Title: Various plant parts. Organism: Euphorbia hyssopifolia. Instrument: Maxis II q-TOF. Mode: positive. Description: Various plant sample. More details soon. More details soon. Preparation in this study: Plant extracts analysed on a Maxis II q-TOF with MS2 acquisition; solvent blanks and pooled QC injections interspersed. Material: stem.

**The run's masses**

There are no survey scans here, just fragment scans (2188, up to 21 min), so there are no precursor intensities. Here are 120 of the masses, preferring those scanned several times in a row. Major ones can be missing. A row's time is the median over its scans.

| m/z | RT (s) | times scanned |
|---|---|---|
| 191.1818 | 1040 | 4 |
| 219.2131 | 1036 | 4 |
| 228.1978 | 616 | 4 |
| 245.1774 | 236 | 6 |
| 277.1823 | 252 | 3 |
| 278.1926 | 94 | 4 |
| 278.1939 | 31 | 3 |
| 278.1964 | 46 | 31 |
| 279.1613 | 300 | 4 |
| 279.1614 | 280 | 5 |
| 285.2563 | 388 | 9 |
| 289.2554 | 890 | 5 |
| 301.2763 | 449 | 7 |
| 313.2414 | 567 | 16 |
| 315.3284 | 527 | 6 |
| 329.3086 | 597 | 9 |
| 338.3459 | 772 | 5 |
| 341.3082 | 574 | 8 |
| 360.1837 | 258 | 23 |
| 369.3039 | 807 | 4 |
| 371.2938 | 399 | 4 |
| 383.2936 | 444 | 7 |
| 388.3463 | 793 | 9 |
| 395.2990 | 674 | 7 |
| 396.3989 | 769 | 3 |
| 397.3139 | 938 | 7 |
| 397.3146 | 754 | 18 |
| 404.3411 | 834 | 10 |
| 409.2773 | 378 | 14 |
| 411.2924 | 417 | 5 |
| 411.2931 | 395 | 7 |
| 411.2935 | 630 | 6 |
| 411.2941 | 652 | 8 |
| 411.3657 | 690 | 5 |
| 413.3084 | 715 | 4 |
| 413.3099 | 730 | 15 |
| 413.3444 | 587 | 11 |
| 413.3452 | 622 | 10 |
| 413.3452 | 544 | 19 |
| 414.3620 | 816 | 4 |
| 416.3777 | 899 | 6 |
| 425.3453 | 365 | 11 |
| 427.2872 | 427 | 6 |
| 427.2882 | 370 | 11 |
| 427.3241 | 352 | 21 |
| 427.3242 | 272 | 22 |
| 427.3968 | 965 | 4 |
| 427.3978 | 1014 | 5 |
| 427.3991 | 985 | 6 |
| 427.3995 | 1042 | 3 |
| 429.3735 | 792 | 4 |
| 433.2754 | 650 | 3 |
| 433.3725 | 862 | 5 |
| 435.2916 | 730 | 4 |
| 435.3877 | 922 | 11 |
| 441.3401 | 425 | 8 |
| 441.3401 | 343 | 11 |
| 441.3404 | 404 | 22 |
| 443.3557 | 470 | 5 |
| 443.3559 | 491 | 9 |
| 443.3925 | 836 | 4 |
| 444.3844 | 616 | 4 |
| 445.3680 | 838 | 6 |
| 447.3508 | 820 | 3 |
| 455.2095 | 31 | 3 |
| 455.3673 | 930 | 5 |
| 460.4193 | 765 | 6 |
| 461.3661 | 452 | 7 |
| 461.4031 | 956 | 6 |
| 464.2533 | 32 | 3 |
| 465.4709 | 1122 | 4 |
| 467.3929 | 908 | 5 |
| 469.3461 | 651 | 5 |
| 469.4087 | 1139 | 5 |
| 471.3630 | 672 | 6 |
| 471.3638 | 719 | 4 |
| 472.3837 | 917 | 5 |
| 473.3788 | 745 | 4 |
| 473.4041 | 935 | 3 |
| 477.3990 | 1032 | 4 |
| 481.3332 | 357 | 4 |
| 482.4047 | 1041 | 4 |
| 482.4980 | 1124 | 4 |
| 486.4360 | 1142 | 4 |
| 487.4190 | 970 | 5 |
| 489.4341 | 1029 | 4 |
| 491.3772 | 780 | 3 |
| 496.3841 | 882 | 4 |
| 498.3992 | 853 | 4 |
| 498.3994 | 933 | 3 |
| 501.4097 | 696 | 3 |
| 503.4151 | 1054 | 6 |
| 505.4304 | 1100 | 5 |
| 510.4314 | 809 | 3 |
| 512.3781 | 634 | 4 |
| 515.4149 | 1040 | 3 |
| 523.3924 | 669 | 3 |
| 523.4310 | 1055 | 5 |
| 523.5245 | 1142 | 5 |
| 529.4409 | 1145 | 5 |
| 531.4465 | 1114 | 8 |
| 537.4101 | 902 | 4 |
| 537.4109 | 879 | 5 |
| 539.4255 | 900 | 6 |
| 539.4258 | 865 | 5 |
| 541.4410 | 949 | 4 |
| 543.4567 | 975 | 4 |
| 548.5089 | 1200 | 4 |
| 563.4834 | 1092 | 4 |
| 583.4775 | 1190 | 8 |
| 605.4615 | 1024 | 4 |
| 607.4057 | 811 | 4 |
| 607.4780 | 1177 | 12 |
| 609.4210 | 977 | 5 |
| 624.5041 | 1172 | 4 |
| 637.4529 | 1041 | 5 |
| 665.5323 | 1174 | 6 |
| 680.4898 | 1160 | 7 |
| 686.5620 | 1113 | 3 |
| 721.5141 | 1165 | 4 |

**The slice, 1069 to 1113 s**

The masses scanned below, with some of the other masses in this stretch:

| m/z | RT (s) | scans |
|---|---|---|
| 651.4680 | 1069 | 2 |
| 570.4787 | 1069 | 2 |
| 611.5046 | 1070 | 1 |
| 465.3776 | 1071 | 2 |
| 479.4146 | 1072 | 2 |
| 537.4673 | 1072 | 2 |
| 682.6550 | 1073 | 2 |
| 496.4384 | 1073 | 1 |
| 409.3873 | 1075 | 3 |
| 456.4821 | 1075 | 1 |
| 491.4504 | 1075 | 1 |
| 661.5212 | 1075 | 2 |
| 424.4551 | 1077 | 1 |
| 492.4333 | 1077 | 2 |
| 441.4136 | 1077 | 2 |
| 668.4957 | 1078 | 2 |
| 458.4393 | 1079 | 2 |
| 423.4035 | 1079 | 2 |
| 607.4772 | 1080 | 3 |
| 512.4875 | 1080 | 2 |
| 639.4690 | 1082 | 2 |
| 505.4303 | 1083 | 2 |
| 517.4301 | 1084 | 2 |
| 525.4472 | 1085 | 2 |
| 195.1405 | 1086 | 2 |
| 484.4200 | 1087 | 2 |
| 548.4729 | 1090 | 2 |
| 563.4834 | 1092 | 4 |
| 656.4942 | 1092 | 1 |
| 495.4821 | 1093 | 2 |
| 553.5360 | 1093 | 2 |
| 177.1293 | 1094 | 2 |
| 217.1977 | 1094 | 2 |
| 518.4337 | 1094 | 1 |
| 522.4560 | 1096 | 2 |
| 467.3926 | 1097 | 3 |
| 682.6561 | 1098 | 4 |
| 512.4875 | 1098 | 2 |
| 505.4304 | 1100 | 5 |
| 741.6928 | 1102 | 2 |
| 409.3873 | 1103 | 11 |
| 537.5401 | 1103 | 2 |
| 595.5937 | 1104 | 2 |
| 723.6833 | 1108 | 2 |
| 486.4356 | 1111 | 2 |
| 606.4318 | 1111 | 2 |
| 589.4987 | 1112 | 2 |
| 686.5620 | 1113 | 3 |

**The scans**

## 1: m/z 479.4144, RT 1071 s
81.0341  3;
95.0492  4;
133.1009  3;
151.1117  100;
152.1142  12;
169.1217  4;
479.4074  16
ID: Best ion formula, uncertain: C30H55O4+. This ion alone may not settle the call.
Annotated peaks:
  479.4074 C30H55O4+ precursor
  169.1217 C10H17O2+
  151.1117 C10H15O+

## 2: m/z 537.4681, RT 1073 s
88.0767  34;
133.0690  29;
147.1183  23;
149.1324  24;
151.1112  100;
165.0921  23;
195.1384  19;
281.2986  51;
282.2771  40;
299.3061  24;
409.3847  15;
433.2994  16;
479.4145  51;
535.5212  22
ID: By mass alone: 88.0767 C4H10NO+.

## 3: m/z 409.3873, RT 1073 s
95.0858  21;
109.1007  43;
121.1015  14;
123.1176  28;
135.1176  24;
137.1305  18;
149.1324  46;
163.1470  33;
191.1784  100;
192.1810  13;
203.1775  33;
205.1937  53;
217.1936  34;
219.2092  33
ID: By mass alone: 135.1176 C10H15+. Formula candidates: C30H49+, score 0.35.

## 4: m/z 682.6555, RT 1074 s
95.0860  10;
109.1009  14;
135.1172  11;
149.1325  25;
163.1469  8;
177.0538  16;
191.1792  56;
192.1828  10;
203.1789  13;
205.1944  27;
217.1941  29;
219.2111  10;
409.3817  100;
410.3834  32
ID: Ion C46H84NO2+, likely [M+NH4]+ of C46H80O2; structure open.
Annotated peaks:
  409.3817 C30H49+
  219.2111 C16H27+
  217.1941 C16H25+
  205.1944 C15H25+
  203.1789 C15H23+
  191.1792 C14H23+
  163.1469 C12H19+
  135.1172 C10H15+
  109.1009 C8H13+
  95.0860 C7H11+

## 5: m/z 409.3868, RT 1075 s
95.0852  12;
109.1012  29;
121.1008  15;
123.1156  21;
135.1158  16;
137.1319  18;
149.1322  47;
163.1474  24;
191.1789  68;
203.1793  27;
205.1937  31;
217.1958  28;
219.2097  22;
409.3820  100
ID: Best ion formula, uncertain: C30H49+. A better scan would help confirm this.
Annotated peaks:
  409.3820 C30H49+ precursor
  219.2097 C16H27+
  217.1958 C16H25+
  205.1937 C15H25+
  203.1793 C15H23+
  191.1789 C14H23+
  163.1474 C12H19+
  137.1319 C10H17+
  135.1158 C10H15+
  109.1012 C8H13+
  95.0852 C7H11+

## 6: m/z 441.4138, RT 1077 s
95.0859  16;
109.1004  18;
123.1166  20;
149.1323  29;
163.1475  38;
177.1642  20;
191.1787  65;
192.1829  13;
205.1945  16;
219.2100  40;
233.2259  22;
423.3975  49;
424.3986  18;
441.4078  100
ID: Best ion formula, uncertain: C31H53O+.
Annotated peaks:
  441.4078 C31H53O+ precursor
  423.3975 C31H51+ loss of H2O
  233.2259 C17H29+
  219.2100 C16H27+
  205.1945 C15H25+
  191.1787 C14H23+
  177.1642 C13H21+
  163.1475 C12H19+
  109.1004 C8H13+
  95.0859 C7H11+

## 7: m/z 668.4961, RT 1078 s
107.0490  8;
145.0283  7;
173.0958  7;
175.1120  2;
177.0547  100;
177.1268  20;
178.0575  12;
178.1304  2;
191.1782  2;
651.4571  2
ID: Best ion formula, uncertain: C41H66NO6+.
Annotated peaks:
  177.1268 C12H17O+
  177.0547 C10H9O3+
  173.0958 C12H13O+
  145.0283 C9H5O2+
  107.0490 C7H7O+

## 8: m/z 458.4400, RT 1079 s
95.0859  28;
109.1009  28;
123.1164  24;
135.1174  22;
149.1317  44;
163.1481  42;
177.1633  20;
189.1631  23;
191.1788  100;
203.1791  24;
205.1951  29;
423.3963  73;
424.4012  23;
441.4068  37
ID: The ion is C31H56NO+.
Annotated peaks:
  441.4068 C31H53O+ loss of NH3
  423.3963 C31H51+ loss of H2O + NH3
  205.1951 C15H25+
  203.1791 C15H23+
  191.1788 C14H23+
  189.1631 C14H21+
  177.1633 C13H21+
  163.1481 C12H19+
  135.1174 C10H15+
  109.1009 C8H13+
  95.0859 C7H11+

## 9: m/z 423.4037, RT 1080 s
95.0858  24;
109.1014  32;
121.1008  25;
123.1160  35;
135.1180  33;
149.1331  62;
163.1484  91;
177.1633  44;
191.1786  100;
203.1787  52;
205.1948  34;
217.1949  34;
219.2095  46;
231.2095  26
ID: Best ion formula, uncertain: C31H51+. A better scan would help confirm this.
Annotated peaks:
  231.2095 C17H27+
  219.2095 C16H27+
  217.1949 C16H25+
  205.1948 C15H25+
  203.1787 C15H23+
  191.1786 C14H23+
  177.1633 C13H21+
  163.1484 C12H19+
  135.1180 C10H15+
  109.1014 C8H13+
  95.0858 C7H11+

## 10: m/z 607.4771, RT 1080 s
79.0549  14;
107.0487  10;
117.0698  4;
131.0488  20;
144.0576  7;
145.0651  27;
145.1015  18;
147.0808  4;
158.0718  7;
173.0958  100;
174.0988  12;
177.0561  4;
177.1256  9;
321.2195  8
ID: Best ion formula, uncertain: C40H63O4+. A better scan would help confirm this.
Annotated peaks:
  321.2195 C23H29O+
  177.1256 C12H17O+
  173.0958 C12H13O+
  147.0808 C10H11O+
  145.1015 C11H13+
  145.0651 C10H9O+
  131.0488 C9H7O+
  117.0698 C9H9+
  107.0487 C7H7O+
  79.0549 C6H7+

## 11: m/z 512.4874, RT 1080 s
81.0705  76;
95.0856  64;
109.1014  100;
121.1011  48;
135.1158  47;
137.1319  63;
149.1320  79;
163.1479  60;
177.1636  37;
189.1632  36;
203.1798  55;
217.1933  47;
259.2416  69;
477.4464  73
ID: Ion C35H62NO+, likely [M+NH4]+ of C35H58O; structure open. A better scan would help confirm this.
Annotated peaks:
  477.4464 C35H57+ loss of H2O + NH3
  259.2416 C19H31+
  217.1933 C16H25+
  203.1798 C15H23+
  189.1632 C14H21+
  177.1636 C13H21+
  163.1479 C12H19+
  137.1319 C10H17+
  135.1158 C10H15+
  109.1014 C8H13+
  95.0856 C7H11+
  81.0705 C6H9+

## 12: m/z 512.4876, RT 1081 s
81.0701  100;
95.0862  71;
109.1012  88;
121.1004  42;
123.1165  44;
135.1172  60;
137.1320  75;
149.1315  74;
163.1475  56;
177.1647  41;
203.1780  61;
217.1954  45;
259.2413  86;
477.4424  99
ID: Best ion formula, uncertain: C35H62NO+. A better scan would help confirm this.
Annotated peaks:
  477.4424 C35H57+ loss of H2O + NH3
  259.2413 C19H31+
  217.1954 C16H25+
  203.1780 C15H23+
  177.1647 C13H21+
  163.1475 C12H19+
  137.1320 C10H17+
  135.1172 C10H15+
  109.1012 C8H13+
  95.0862 C7H11+
  81.0701 C6H9+

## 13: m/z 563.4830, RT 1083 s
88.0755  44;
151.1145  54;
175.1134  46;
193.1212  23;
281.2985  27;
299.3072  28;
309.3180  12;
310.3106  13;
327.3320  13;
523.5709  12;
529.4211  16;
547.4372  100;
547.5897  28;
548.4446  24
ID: By mass alone: 88.0755 C4H10NO+.

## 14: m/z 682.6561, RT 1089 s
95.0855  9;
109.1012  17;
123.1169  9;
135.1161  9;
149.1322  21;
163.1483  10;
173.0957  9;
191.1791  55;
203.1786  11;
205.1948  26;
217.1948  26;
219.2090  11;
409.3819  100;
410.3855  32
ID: Ion C46H84NO2+, likely [M+NH4]+ of C46H80O2; structure open.
Annotated peaks:
  409.3819 C30H49+
  219.2090 C16H27+
  217.1948 C16H25+
  205.1948 C15H25+
  203.1786 C15H23+
  191.1791 C14H23+
  173.0957 C12H13O+
  163.1483 C12H19+
  135.1161 C10H15+
  109.1012 C8H13+
  95.0855 C7H11+

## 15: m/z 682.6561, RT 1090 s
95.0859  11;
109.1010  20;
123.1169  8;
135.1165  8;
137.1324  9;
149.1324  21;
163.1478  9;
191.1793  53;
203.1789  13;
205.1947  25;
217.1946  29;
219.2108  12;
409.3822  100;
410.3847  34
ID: Ion C46H84NO2+, likely [M+NH4]+ of C46H80O2; structure open.
Annotated peaks:
  409.3822 C30H49+
  219.2108 C16H27+
  217.1946 C16H25+
  205.1947 C15H25+
  203.1789 C15H23+
  191.1793 C14H23+
  163.1478 C12H19+
  137.1324 C10H17+
  135.1165 C10H15+
  109.1010 C8H13+
  95.0859 C7H11+

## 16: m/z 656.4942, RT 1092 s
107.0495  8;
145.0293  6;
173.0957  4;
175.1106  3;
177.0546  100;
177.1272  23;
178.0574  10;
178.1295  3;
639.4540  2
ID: Best ion formula, uncertain: C40H66NO6+.
Annotated peaks:
  177.1272 C12H17O+
  177.0546 C10H9O3+
  173.0957 C12H13O+
  145.0293 C9H5O2+
  107.0495 C7H7O+

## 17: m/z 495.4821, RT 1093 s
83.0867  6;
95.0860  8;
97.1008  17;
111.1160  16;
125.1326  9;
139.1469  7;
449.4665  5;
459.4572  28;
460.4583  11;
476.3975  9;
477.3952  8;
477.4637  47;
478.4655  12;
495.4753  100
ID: The ion is C32H63O3+.
Annotated peaks:
  495.4753 C32H63O3+ precursor
  477.4637 C32H61O2+ loss of H2O
  459.4572 C32H59O+ loss of 2 H2O
  449.4665 C31H61O+ loss of CH2O2
  139.1469 C10H19+
  125.1326 C9H17+
  111.1160 C8H15+
  97.1008 C7H13+
  95.0860 C7H11+
  83.0867 C6H11+

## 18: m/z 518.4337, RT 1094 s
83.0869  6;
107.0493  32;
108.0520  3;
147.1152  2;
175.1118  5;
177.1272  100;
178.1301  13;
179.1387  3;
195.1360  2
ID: By mass alone: 83.0869 C6H11+. Formula candidates: C31H56N3O3+, score 0.24.

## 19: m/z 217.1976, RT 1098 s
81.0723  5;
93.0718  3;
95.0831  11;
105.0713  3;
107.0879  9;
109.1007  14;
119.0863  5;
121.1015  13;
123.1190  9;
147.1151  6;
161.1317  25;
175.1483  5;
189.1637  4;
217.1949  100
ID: The ion is C16H25+.
Annotated peaks:
  217.1949 C16H25+ precursor
  189.1637 C14H21+ loss of C2H4
  175.1483 C13H19+ loss of C3H6
  161.1317 C12H17+ loss of C4H8
  119.0863 C9H11+ loss of C7H14
  109.1007 C8H13+
  105.0713 C8H9+
  93.0718 C7H9+

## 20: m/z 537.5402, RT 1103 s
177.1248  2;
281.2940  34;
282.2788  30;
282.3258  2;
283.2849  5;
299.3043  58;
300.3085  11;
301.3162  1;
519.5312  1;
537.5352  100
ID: [M+H]+ of C34H68N2O2; a weak lead is N-[2-(hexadecanoylamino)ethyl]hexadecanamide, CCCCCCCCCCCCCCCC(=O)NCCNC(=O)CCCCCCCCCCCCCCC or something close to it.
Annotated peaks:
  537.5352 C34H69N2O2+ precursor
  299.3043 C18H39N2O+
  282.2788 C18H36NO+
  281.2940 C18H37N2+

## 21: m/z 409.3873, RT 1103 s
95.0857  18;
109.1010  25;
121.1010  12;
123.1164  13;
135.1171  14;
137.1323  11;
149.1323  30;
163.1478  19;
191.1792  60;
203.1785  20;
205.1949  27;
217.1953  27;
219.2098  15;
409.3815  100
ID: The ion is C30H49+. A better scan would help confirm this.
Annotated peaks:
  409.3815 C30H49+ precursor
  219.2098 C16H27+
  217.1953 C16H25+
  205.1949 C15H25+
  203.1785 C15H23+
  191.1792 C14H23+
  163.1478 C12H19+
  137.1323 C10H17+
  135.1171 C10H15+
  109.1010 C8H13+
  95.0857 C7H11+

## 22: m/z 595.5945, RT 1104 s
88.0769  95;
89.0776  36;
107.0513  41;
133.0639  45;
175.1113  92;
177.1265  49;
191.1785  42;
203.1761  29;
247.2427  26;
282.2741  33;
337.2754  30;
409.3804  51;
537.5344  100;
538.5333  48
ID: By mass alone: 88.0769 C4H10NO+.

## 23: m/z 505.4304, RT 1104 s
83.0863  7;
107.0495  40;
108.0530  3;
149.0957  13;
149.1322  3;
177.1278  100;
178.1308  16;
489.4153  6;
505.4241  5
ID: Best ion formula, uncertain: C32H57O4+. A better scan would help confirm this.
Annotated peaks:
  505.4241 C32H57O4+ precursor
  177.1278 C12H17O+
  149.0957 C10H13O+
  107.0495 C7H7O+
  83.0863 C6H11+

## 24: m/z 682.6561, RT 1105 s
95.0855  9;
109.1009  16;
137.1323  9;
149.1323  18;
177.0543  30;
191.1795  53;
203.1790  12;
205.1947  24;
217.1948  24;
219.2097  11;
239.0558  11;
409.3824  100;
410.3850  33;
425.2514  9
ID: Ion C46H84NO2+, likely [M+NH4]+ of C46H80O2; structure open.
Annotated peaks:
  409.3824 C30H49+
  219.2097 C16H27+
  217.1948 C16H25+
  205.1947 C15H25+
  203.1790 C15H23+
  191.1795 C14H23+
  137.1323 C10H17+
  109.1009 C8H13+
  95.0855 C7H11+

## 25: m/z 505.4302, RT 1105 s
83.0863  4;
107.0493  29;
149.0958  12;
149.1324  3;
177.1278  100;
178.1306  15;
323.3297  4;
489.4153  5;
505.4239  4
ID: Best ion formula, uncertain: C32H57O4+. A better scan would help confirm this.
Annotated peaks:
  505.4239 C32H57O4+ precursor
  323.3297 C22H43O+
  177.1278 C12H17O+
  149.0958 C10H13O+
  107.0493 C7H7O+
  83.0863 C6H11+

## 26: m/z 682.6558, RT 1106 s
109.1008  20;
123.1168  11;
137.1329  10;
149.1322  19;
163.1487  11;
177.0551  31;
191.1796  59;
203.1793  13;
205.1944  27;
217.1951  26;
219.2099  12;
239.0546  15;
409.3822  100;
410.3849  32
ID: Ion C46H84NO2+, likely [M+NH4]+ of C46H80O2; structure open.
Annotated peaks:
  409.3822 C30H49+
  219.2099 C16H27+
  217.1951 C16H25+
  205.1944 C15H25+
  203.1793 C15H23+
  191.1796 C14H23+
  163.1487 C12H19+
  137.1329 C10H17+
  109.1008 C8H13+

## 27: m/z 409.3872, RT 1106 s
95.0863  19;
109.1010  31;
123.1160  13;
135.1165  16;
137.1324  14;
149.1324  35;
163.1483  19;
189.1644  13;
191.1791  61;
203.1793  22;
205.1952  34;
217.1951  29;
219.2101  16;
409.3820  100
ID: Best ion formula, uncertain: C30H49+. A better scan would help confirm this.
Annotated peaks:
  409.3820 C30H49+ precursor
  219.2101 C16H27+
  217.1951 C16H25+
  205.1952 C15H25+
  203.1793 C15H23+
  191.1791 C14H23+
  189.1644 C14H21+
  163.1483 C12H19+
  137.1324 C10H17+
  135.1165 C10H15+
  109.1010 C8H13+
  95.0863 C7H11+

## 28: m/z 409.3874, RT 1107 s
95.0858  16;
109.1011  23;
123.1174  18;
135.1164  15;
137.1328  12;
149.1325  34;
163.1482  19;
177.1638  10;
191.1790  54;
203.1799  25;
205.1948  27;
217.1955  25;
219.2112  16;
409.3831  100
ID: The ion is C30H49+. A better scan would help confirm this.
Annotated peaks:
  409.3831 C30H49+ precursor
  219.2112 C16H27+
  217.1955 C16H25+
  205.1948 C15H25+
  203.1799 C15H23+
  191.1790 C14H23+
  177.1638 C13H21+
  163.1482 C12H19+
  137.1328 C10H17+
  135.1164 C10H15+
  109.1011 C8H13+
  95.0858 C7H11+

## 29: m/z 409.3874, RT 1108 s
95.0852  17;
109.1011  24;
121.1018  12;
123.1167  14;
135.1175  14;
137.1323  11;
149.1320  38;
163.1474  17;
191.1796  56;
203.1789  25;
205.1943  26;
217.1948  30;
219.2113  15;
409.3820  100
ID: Best ion formula, uncertain: C30H49+. A better scan would help confirm this.
Annotated peaks:
  409.3820 C30H49+ precursor
  219.2113 C16H27+
  217.1948 C16H25+
  205.1943 C15H25+
  203.1789 C15H23+
  191.1796 C14H23+
  163.1474 C12H19+
  137.1323 C10H17+
  135.1175 C10H15+
  109.1011 C8H13+
  95.0852 C7H11+

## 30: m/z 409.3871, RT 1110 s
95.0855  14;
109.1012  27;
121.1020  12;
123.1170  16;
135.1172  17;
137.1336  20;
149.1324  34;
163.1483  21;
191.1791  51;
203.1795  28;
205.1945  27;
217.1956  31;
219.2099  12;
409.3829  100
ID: Best ion formula, uncertain: C30H49+. A better scan would help confirm this.
Annotated peaks:
  409.3829 C30H49+ precursor
  219.2099 C16H27+
  217.1956 C16H25+
  205.1945 C15H25+
  203.1795 C15H23+
  191.1791 C14H23+
  163.1483 C12H19+
  137.1336 C10H17+
  135.1172 C10H15+
  109.1012 C8H13+
  95.0855 C7H11+

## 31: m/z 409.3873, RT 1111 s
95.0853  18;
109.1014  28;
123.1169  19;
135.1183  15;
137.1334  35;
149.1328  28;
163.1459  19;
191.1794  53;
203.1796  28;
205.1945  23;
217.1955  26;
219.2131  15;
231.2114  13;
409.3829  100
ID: The ion is C30H49+. A better scan would help confirm this.
Annotated peaks:
  409.3829 C30H49+ precursor
  231.2114 C17H27+
  219.2131 C16H27+
  217.1955 C16H25+
  205.1945 C15H25+
  203.1796 C15H23+
  191.1794 C14H23+
  137.1334 C10H17+
  135.1183 C10H15+
  109.1014 C8H13+
  95.0853 C7H11+

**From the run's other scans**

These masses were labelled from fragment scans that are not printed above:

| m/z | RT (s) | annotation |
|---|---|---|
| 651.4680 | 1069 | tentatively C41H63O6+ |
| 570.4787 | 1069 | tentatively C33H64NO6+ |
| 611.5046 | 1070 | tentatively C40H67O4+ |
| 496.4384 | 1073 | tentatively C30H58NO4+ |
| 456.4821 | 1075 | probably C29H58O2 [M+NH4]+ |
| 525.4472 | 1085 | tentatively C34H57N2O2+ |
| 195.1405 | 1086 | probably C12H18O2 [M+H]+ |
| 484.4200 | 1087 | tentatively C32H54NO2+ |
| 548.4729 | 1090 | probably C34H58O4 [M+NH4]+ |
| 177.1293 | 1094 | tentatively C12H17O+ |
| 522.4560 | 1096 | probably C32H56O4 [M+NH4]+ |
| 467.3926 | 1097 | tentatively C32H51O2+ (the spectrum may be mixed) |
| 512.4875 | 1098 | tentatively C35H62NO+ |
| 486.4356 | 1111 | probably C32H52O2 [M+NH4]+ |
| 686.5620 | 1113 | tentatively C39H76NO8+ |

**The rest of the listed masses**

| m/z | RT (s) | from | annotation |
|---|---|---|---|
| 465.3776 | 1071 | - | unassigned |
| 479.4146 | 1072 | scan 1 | tentatively C30H55O4+ |
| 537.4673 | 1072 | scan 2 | unassigned |
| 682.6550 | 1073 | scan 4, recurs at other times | probably C46H80O2 [M+NH4]+ (perhaps background, or a peak's tail) |
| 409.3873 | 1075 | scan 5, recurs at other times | tentatively C30H49+ (perhaps background, or a peak's tail) |
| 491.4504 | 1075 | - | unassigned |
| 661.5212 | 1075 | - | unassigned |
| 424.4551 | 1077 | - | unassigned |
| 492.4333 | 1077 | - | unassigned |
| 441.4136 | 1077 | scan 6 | tentatively C31H53O+ |
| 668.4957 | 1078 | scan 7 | tentatively C41H66NO6+ |
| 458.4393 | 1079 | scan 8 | C31H56NO+ |
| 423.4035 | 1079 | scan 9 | tentatively C31H51+ |
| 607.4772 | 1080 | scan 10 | tentatively C40H63O4+ |
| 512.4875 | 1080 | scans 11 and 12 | probably C35H58O [M+NH4]+ |
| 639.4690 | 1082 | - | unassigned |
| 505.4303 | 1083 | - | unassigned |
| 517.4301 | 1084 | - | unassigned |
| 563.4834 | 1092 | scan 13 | unassigned |
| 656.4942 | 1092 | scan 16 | tentatively C40H66NO6+ |
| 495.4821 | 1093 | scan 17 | C32H63O3+ |
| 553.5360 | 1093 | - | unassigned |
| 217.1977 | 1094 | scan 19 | C16H25+ |
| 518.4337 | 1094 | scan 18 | unassigned |
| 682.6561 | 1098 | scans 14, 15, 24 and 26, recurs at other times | probably C46H80O2 [M+NH4]+ (perhaps background, or a peak's tail) |
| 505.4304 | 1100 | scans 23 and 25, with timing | probably [M+H]+ of the molecule that gives 522.4560 (C32H56O4) |
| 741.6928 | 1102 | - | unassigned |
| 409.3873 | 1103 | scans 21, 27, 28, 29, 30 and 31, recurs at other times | probably C30H49+ (perhaps background, or a peak's tail) |
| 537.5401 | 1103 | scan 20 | tentatively N-[2-(hexadecanoylamino)ethyl]hexadecanamide or an isomer, C34H68N2O2 [M+H]+, usually a lab contaminant |
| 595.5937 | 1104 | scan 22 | unassigned |
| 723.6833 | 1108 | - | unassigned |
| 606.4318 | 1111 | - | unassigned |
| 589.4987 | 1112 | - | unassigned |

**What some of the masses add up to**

- At 1096 s, 2 masses probably come from one molecule, C32H56O4: 522.4560 [M+NH4]+ and 505.4304 [M+H]+.